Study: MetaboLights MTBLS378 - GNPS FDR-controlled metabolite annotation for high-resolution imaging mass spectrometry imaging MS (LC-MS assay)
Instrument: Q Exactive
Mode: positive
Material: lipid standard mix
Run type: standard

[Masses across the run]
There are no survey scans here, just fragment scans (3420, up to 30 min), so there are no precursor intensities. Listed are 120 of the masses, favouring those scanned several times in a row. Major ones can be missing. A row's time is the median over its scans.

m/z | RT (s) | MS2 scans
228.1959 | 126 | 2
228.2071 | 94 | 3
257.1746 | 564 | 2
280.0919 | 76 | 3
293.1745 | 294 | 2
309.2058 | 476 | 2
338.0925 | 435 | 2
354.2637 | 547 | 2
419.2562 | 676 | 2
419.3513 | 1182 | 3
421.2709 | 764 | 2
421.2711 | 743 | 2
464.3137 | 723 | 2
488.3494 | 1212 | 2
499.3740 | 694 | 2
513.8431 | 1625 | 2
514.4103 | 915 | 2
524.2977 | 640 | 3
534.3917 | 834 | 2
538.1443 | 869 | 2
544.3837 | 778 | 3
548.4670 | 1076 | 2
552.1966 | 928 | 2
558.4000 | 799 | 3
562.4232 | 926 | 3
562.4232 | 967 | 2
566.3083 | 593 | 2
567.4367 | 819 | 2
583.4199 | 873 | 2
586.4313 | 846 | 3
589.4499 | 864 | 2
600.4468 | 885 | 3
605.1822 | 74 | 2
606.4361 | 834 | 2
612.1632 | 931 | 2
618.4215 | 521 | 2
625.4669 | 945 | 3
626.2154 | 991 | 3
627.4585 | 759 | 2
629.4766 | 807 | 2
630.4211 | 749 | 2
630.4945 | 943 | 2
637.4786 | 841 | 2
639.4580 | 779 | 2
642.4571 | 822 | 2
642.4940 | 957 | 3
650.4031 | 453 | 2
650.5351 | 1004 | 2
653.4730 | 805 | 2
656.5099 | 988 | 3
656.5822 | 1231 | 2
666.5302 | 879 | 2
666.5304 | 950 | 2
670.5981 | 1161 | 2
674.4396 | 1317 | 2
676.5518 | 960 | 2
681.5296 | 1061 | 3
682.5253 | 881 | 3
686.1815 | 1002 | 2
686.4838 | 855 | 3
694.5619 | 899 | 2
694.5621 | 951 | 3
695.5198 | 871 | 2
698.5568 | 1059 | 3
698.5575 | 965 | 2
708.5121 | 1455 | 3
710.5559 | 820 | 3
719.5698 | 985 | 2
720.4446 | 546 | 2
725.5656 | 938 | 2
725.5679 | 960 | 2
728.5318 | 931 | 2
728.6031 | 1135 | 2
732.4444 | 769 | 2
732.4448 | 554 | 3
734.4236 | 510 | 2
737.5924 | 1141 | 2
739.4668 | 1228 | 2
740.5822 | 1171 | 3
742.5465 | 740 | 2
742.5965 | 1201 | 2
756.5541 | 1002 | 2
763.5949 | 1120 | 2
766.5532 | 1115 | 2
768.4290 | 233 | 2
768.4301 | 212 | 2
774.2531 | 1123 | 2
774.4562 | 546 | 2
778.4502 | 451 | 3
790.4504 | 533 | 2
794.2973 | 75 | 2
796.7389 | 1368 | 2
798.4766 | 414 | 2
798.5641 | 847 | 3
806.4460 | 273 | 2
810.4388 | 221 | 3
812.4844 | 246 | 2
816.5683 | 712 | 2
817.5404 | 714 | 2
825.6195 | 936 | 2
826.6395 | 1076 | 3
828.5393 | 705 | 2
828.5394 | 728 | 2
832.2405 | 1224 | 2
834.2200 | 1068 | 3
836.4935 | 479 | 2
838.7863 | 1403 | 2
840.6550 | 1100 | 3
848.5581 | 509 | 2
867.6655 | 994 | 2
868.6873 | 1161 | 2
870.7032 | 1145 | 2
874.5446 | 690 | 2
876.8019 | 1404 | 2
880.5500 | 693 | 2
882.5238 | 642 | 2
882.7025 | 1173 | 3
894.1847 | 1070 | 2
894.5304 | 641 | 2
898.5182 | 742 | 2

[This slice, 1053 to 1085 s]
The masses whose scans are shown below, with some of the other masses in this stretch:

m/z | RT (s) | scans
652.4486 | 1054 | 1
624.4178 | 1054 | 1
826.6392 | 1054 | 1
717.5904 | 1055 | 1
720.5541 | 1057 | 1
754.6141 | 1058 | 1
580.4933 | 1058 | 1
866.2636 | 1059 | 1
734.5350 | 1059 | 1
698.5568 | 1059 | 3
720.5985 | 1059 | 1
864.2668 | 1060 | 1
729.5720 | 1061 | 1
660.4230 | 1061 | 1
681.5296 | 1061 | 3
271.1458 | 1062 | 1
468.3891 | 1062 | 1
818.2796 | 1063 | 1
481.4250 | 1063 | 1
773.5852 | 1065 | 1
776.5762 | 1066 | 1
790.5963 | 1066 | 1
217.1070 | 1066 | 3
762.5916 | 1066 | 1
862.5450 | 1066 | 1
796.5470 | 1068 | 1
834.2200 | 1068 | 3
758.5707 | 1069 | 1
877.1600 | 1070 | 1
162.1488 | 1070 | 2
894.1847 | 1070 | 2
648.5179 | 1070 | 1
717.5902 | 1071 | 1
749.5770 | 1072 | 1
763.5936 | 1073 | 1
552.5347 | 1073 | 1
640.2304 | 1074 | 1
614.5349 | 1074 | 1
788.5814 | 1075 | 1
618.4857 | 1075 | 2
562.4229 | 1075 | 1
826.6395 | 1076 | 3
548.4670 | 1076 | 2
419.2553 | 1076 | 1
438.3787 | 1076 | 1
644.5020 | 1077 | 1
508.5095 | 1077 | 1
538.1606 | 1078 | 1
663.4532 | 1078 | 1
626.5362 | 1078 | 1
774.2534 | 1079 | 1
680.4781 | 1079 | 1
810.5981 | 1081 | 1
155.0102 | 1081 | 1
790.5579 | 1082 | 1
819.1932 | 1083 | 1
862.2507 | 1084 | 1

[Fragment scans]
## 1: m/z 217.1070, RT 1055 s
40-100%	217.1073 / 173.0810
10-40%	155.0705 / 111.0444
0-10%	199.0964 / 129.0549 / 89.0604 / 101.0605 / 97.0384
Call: Tentatively Lactone G (AA-DEG), O=C1CCCCC(=O)OCCOCCO1 or a related isomer (C10H16O5, [M+H]+). Confidence 0.64.
Assigned peaks: m/z 89.0604 C4H9O2+ (loss of C6H8O3) | m/z 111.0444 C6H7O2+ (loss of C4H10O3) | m/z 129.0549 C6H9O3+ (loss of C4H8O2) | m/z 155.0705 C8H11O3+ (loss of C2H6O2) | m/z 173.0810 C8H13O4+ (loss of C2H4O) | m/z 199.0964 C10H15O4+ (loss of H2O) | m/z 217.1073 precursor
Ranked candidates: Lactone G (AA-DEG), O=C1CCCCC(=O)OCCOCCO1 as [M+H]+: 32% | bis(2-hydroxyethyl) hexanedioate, O=C(CCCCC(=O)OCCO)OCCO as [M+H-H2O]+: 7% | 6-[2-(2-hydroxyethoxy)ethoxy]-6-oxohexanoic acid, O=C(O)CCCCC(=O)OCCOCCO as [M+H-H2O]+: 6% | something else: 55%

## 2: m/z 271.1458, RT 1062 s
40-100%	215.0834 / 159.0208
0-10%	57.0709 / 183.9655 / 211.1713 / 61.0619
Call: Likely formula C14H23O3P ([M+H]+, ion C14H24O3P+). Confidence 0.86.
Assigned peaks: m/z 57.0709 C4H9+ | m/z 159.0208 C6H8O3P+ (loss of C8H16) | m/z 215.0834 C10H16O3P+ (loss of C4H8)
Ranked candidates for C14H23O3P [M+H]+: (2,4-ditert-butylphenyl) dihydrogen phosphite, CC(C)(C)c1ccc(OP(O)O)c(C(C)(C)C)c1: 19% | something else: 81%

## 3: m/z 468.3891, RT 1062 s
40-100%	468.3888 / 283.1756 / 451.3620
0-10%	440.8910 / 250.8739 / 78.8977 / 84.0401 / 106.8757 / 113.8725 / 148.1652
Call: Likely formula C24H50O7 ([M+NH4]+, ion C24H54NO7+). A better scan would help confirm this. Confidence 0.79.
Assigned peaks: m/z 283.1756 C12H27O7+ (loss of C12H27N) | m/z 451.3620 C24H51O7+ (loss of NH3) | m/z 468.3888 precursor
Ranked candidates for C24H50O7 [M+NH4]+: Hexaethylene glycol monododecyl ether, CCCCCCCCCCCCOCCOCCOCCOCCOCCOCCO: 26% | CCCCCCCCCCC(C)OCCOCCOCCOCCOCCOCCO (in silico): 5% | CC(C)CC(C)CC(CC(C)C)OCCOCCOCCOCCOCCOCCO: 5% | something else: 64%

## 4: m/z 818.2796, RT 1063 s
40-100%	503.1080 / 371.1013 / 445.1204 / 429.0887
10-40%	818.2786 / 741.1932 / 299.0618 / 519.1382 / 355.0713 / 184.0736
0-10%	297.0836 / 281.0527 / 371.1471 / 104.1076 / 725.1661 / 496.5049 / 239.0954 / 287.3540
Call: Likely siloxane background ion. A better scan would help confirm this. Confidence 0.90.

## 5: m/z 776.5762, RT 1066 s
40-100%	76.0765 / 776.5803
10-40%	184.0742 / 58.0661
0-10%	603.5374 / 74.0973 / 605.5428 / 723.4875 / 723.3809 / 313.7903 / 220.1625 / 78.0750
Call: Tentative composition C42H81NO9P+. What was isolated is the M+2 isotope of that ion. Confidence 0.53.

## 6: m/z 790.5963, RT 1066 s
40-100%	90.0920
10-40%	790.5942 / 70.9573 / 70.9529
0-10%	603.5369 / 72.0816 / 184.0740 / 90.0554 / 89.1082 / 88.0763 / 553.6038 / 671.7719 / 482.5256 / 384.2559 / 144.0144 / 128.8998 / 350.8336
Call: Fragments with one fitting formula: 90.0920 C4H12NO+, 90.0554 C3H8NO2+.

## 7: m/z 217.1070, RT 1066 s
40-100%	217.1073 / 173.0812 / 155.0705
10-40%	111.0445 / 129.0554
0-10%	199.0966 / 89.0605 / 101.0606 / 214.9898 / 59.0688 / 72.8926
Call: Tentatively Lactone G (AA-DEG), O=C1CCCCC(=O)OCCOCCO1 or a related isomer (C10H16O5, [M+H]+). Confidence 0.64.
Assigned peaks: m/z 89.0605 C4H9O2+ (loss of C6H8O3) | m/z 101.0606 C5H9O2+ (loss of C5H8O3) | m/z 111.0445 C6H7O2+ (loss of C4H10O3) | m/z 129.0554 C6H9O3+ (loss of C4H8O2) | m/z 155.0705 C8H11O3+ (loss of C2H6O2) | m/z 173.0812 C8H13O4+ (loss of C2H4O) | m/z 199.0966 C10H15O4+ (loss of H2O) | m/z 217.1073 precursor
Ranked candidates: Lactone G (AA-DEG), O=C1CCCCC(=O)OCCOCCO1 as [M+H]+: 32% | bis(2-hydroxyethyl) hexanedioate, O=C(CCCCC(=O)OCCO)OCCO as [M+H-H2O]+: 7% | 6-[2-(2-hydroxyethoxy)ethoxy]-6-oxohexanoic acid, O=C(O)CCCCC(=O)OCCOCCO as [M+H-H2O]+: 6% | something else: 55%

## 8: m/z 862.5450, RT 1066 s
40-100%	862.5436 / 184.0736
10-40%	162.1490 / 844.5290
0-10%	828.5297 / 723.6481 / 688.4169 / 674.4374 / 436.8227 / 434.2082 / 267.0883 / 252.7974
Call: Neutral losses: H2O to 844.5290. Fragments with one fitting formula: 162.1490 C8H20NO2+.

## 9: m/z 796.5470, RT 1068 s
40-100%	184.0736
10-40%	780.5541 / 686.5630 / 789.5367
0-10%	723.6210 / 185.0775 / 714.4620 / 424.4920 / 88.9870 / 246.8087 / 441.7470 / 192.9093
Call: Likely formula C44H78NO9P ([M+H]+, ion C44H79NO9P+). Confidence 0.81.
Assigned peaks: m/z 88.9870 C2HO4+

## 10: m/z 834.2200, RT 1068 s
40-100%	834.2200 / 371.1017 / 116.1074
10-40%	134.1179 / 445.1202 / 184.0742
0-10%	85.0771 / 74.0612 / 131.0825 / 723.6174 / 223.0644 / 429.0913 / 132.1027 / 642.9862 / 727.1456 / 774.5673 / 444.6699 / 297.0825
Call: Likely siloxane background ion. A better scan would help confirm this. Confidence 0.92.

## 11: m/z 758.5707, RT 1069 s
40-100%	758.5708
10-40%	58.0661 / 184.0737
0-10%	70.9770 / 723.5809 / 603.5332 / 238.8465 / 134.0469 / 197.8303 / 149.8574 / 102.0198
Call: Likely formula C42H80NO8P ([M+H]+, ion C42H81NO8P+). Confidence 0.72.
Assigned peaks: m/z 58.0661 C3H8N+ | m/z 758.5708 precursor
Ranked candidates for C42H80NO8P [M+H]+: PE-NMe(18:0/18:2(9Z,12Z)), CCCCCC=CCC=CCCCCCCCC(=O)OC(COC(=O)CCCCCCCCCCCCCCCCC)COP(=O)(O)OCCNC: 9% | PE-NMe(18:1(11Z)/18:1(11Z)), CCCCCCC=CCCCCCCCCCC(=O)OCC(COP(=O)(O)OCCNC)OC(=O)CCCCCCCCCC=CCCCCCC: 4% | PE-NMe(18:1(9Z)/18:1(11Z)), CCCCCCC=CCCCCCCCCCC(=O)OC(COC(=O)CCCCCCCC=CCCCCCCCC)COP(=O)(O)OCCNC: 4% | something else: 83%

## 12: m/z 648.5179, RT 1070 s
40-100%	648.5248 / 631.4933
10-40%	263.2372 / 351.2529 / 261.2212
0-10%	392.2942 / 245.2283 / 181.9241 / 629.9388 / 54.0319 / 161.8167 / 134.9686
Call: Formula candidates: C37H71NNaO6+, score 0.13.

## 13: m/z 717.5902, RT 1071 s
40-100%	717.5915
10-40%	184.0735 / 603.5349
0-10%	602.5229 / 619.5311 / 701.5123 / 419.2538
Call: Lipid: SM 35:1;O2 (C40H81N2O6P, [M+H]+).

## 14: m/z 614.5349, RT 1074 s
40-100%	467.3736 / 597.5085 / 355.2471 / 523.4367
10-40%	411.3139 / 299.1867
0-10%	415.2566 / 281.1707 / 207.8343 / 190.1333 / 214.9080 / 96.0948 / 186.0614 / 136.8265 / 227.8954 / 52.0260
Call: Tentative composition C36H72NO6+. A better scan would help confirm this.

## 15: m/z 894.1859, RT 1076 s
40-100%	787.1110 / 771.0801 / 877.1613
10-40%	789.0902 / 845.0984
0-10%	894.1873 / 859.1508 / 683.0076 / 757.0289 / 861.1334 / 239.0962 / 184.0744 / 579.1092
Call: Likely siloxane background ion. A better scan would help confirm this. Confidence 0.93.

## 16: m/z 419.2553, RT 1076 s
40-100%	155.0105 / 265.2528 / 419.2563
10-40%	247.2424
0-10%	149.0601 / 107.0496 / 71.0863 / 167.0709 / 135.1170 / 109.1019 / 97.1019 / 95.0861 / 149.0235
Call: Tentative composition C21H40O6P+. Confidence 0.76. Likely class: Glycerophospholipids.
Assigned peaks: m/z 107.0496 C7H7O+ | m/z 149.0601 C9H9O2+ | m/z 155.0105 C3H8O5P+ | m/z 247.2424 C18H31+ (loss of C3H9O6P) | m/z 265.2528 C18H33O+ (loss of C3H7O5P) | m/z 419.2563 precursor

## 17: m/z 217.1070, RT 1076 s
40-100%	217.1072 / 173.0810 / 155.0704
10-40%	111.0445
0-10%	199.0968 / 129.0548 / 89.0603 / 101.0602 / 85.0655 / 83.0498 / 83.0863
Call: [M+H]+ of C10H16O5; best candidate, uncertain: Lactone G (AA-DEG), O=C1CCCCC(=O)OCCOCCO1. Confidence 0.62.
Assigned peaks: m/z 89.0603 C4H9O2+ (loss of C6H8O3) | m/z 101.0602 C5H9O2+ (loss of C5H8O3) | m/z 111.0445 C6H7O2+ (loss of C4H10O3) | m/z 129.0548 C6H9O3+ (loss of C4H8O2) | m/z 155.0704 C8H11O3+ (loss of C2H6O2) | m/z 173.0810 C8H13O4+ (loss of C2H4O) | m/z 199.0968 C10H15O4+ (loss of H2O) | m/z 217.1072 precursor
Ranked candidates for C10H16O5 [M+H]+: Lactone G (AA-DEG), O=C1CCCCC(=O)OCCOCCO1: 62% | something else: 38%

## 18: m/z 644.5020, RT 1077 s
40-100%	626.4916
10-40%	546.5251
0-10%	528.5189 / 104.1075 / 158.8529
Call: Formula candidates: C36H71NO6P+, score 0.79. Top candidate: [M+H]+ of C36H70NO6P. Under C36H71NO6P+: assigned product ions: 626.4916 C36H69NO5P+, 546.5251 C36H68NO2+.

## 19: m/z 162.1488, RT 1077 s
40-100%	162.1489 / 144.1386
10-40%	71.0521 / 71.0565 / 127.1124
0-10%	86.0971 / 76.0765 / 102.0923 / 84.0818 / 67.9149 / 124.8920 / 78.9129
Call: Neutral losses: H2O to 144.1386, H2O + NH3 to 127.1124. Fragments with one fitting formula: 144.1386 C8H18NO+, 86.0971 C5H12N+, 76.0765 C3H10NO+.

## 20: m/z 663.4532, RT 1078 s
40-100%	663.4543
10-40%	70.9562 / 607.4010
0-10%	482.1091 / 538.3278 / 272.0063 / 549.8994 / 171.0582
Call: Tentative composition C42H64O4P+. A better scan would help confirm this.

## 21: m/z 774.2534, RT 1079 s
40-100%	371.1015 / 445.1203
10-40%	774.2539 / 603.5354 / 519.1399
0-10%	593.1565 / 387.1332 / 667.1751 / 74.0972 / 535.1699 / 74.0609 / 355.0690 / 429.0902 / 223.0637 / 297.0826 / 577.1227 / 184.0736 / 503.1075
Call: Likely siloxane background ion. A better scan would help confirm this. Confidence 0.86.

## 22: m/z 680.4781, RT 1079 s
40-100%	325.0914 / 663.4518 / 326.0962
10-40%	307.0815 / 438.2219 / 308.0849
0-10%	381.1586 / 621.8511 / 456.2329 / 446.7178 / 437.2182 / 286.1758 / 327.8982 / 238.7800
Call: Formula candidates: C35H70NO9S+, score 0.46.

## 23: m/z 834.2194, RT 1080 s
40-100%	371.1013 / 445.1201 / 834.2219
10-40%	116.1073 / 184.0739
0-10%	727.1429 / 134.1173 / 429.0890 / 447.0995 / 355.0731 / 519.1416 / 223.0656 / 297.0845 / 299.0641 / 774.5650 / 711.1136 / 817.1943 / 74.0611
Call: Likely siloxane background ion. A better scan would help confirm this. Confidence 0.91.

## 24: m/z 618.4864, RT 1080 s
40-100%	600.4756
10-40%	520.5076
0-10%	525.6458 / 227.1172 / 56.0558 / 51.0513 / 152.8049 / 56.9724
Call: Formula candidates: C34H69NO6P+, score 0.74. Top candidate: [M+H]+ of C34H68NO6P. Under C34H69NO6P+: assigned product ions: 600.4756 C34H67NO5P+, 520.5076 C34H66NO2+. Neutral losses: H2O to 600.4756, H3PO4 to 520.5076.

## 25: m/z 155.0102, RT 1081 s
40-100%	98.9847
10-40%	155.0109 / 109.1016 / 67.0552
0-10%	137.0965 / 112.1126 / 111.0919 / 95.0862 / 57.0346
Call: Ion formula C3H8O5P+; adduct and structure open. Confidence 0.99.
Assigned peaks: m/z 57.0346 C3H5O+ (loss of H3PO4) | m/z 98.9847 H4O4P+ (loss of C3H4O) | m/z 155.0109 precursor

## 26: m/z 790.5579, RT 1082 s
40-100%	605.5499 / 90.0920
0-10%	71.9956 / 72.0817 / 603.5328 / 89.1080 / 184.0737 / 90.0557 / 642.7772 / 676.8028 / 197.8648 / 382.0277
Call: Fragments with one fitting formula: 90.0920 C4H12NO+, 89.1080 C4H13N2+.

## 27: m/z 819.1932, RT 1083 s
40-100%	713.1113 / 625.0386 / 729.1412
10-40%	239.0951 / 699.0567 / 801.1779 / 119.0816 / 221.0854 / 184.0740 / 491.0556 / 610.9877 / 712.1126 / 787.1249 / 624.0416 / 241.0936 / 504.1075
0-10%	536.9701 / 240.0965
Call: Neutral losses: H2O to 801.1779. Fragments with one fitting formula: 119.0816 C4H11N2O2+.

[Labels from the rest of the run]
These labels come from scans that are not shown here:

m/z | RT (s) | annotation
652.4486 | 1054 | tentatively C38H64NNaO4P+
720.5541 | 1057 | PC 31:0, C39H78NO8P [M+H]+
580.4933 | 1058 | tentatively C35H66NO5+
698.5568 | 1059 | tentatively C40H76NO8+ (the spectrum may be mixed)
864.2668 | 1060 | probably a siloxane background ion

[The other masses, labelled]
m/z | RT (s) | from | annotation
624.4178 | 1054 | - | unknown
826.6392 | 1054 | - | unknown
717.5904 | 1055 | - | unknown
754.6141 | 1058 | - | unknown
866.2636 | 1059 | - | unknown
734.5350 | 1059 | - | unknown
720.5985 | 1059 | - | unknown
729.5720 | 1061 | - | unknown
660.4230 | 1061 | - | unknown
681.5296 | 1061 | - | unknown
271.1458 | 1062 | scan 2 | probably C14H23O3P [M+H]+
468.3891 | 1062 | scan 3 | probably C24H50O7 [M+NH4]+
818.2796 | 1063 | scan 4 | probably a siloxane background ion
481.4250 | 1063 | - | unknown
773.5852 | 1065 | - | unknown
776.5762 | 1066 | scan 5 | perhaps an isotope peak of C42H81NO9P+
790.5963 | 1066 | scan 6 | unknown
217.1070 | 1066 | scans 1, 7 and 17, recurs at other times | tentatively Lactone G (AA-DEG) or an isomer, C10H16O5 [M+H]+, usually a lab contaminant (perhaps background, or a peak's tail)
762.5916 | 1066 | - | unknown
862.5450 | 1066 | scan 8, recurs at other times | unknown (perhaps background, or a peak's tail)
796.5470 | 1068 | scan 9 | probably C44H78NO9P [M+H]+
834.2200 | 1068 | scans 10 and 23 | probably a siloxane background ion
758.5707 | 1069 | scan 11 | probably C42H80NO8P [M+H]+
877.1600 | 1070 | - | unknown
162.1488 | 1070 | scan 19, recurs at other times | unknown (perhaps background, or a peak's tail)
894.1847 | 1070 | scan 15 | probably a siloxane background ion
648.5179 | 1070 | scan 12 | unknown
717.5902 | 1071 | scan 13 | SM 35:1;O2, C40H81N2O6P [M+H]+
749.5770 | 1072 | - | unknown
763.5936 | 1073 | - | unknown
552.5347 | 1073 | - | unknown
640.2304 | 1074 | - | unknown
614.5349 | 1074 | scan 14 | tentatively C36H72NO6+
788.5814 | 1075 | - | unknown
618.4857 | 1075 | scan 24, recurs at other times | unknown (perhaps background, or a peak's tail)
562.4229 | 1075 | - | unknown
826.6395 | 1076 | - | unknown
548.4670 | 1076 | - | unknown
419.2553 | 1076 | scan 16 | tentatively C21H40O6P+
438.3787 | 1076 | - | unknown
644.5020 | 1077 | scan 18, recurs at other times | unknown (perhaps background, or a peak's tail)
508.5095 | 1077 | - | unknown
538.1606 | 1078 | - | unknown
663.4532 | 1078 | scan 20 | tentatively C42H64O4P+
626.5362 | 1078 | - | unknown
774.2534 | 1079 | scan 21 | probably a siloxane background ion
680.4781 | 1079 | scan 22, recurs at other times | unknown (perhaps background, or a peak's tail)
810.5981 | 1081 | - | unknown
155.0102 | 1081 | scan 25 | C3H8O5P+
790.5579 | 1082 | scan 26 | unknown
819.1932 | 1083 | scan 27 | unknown
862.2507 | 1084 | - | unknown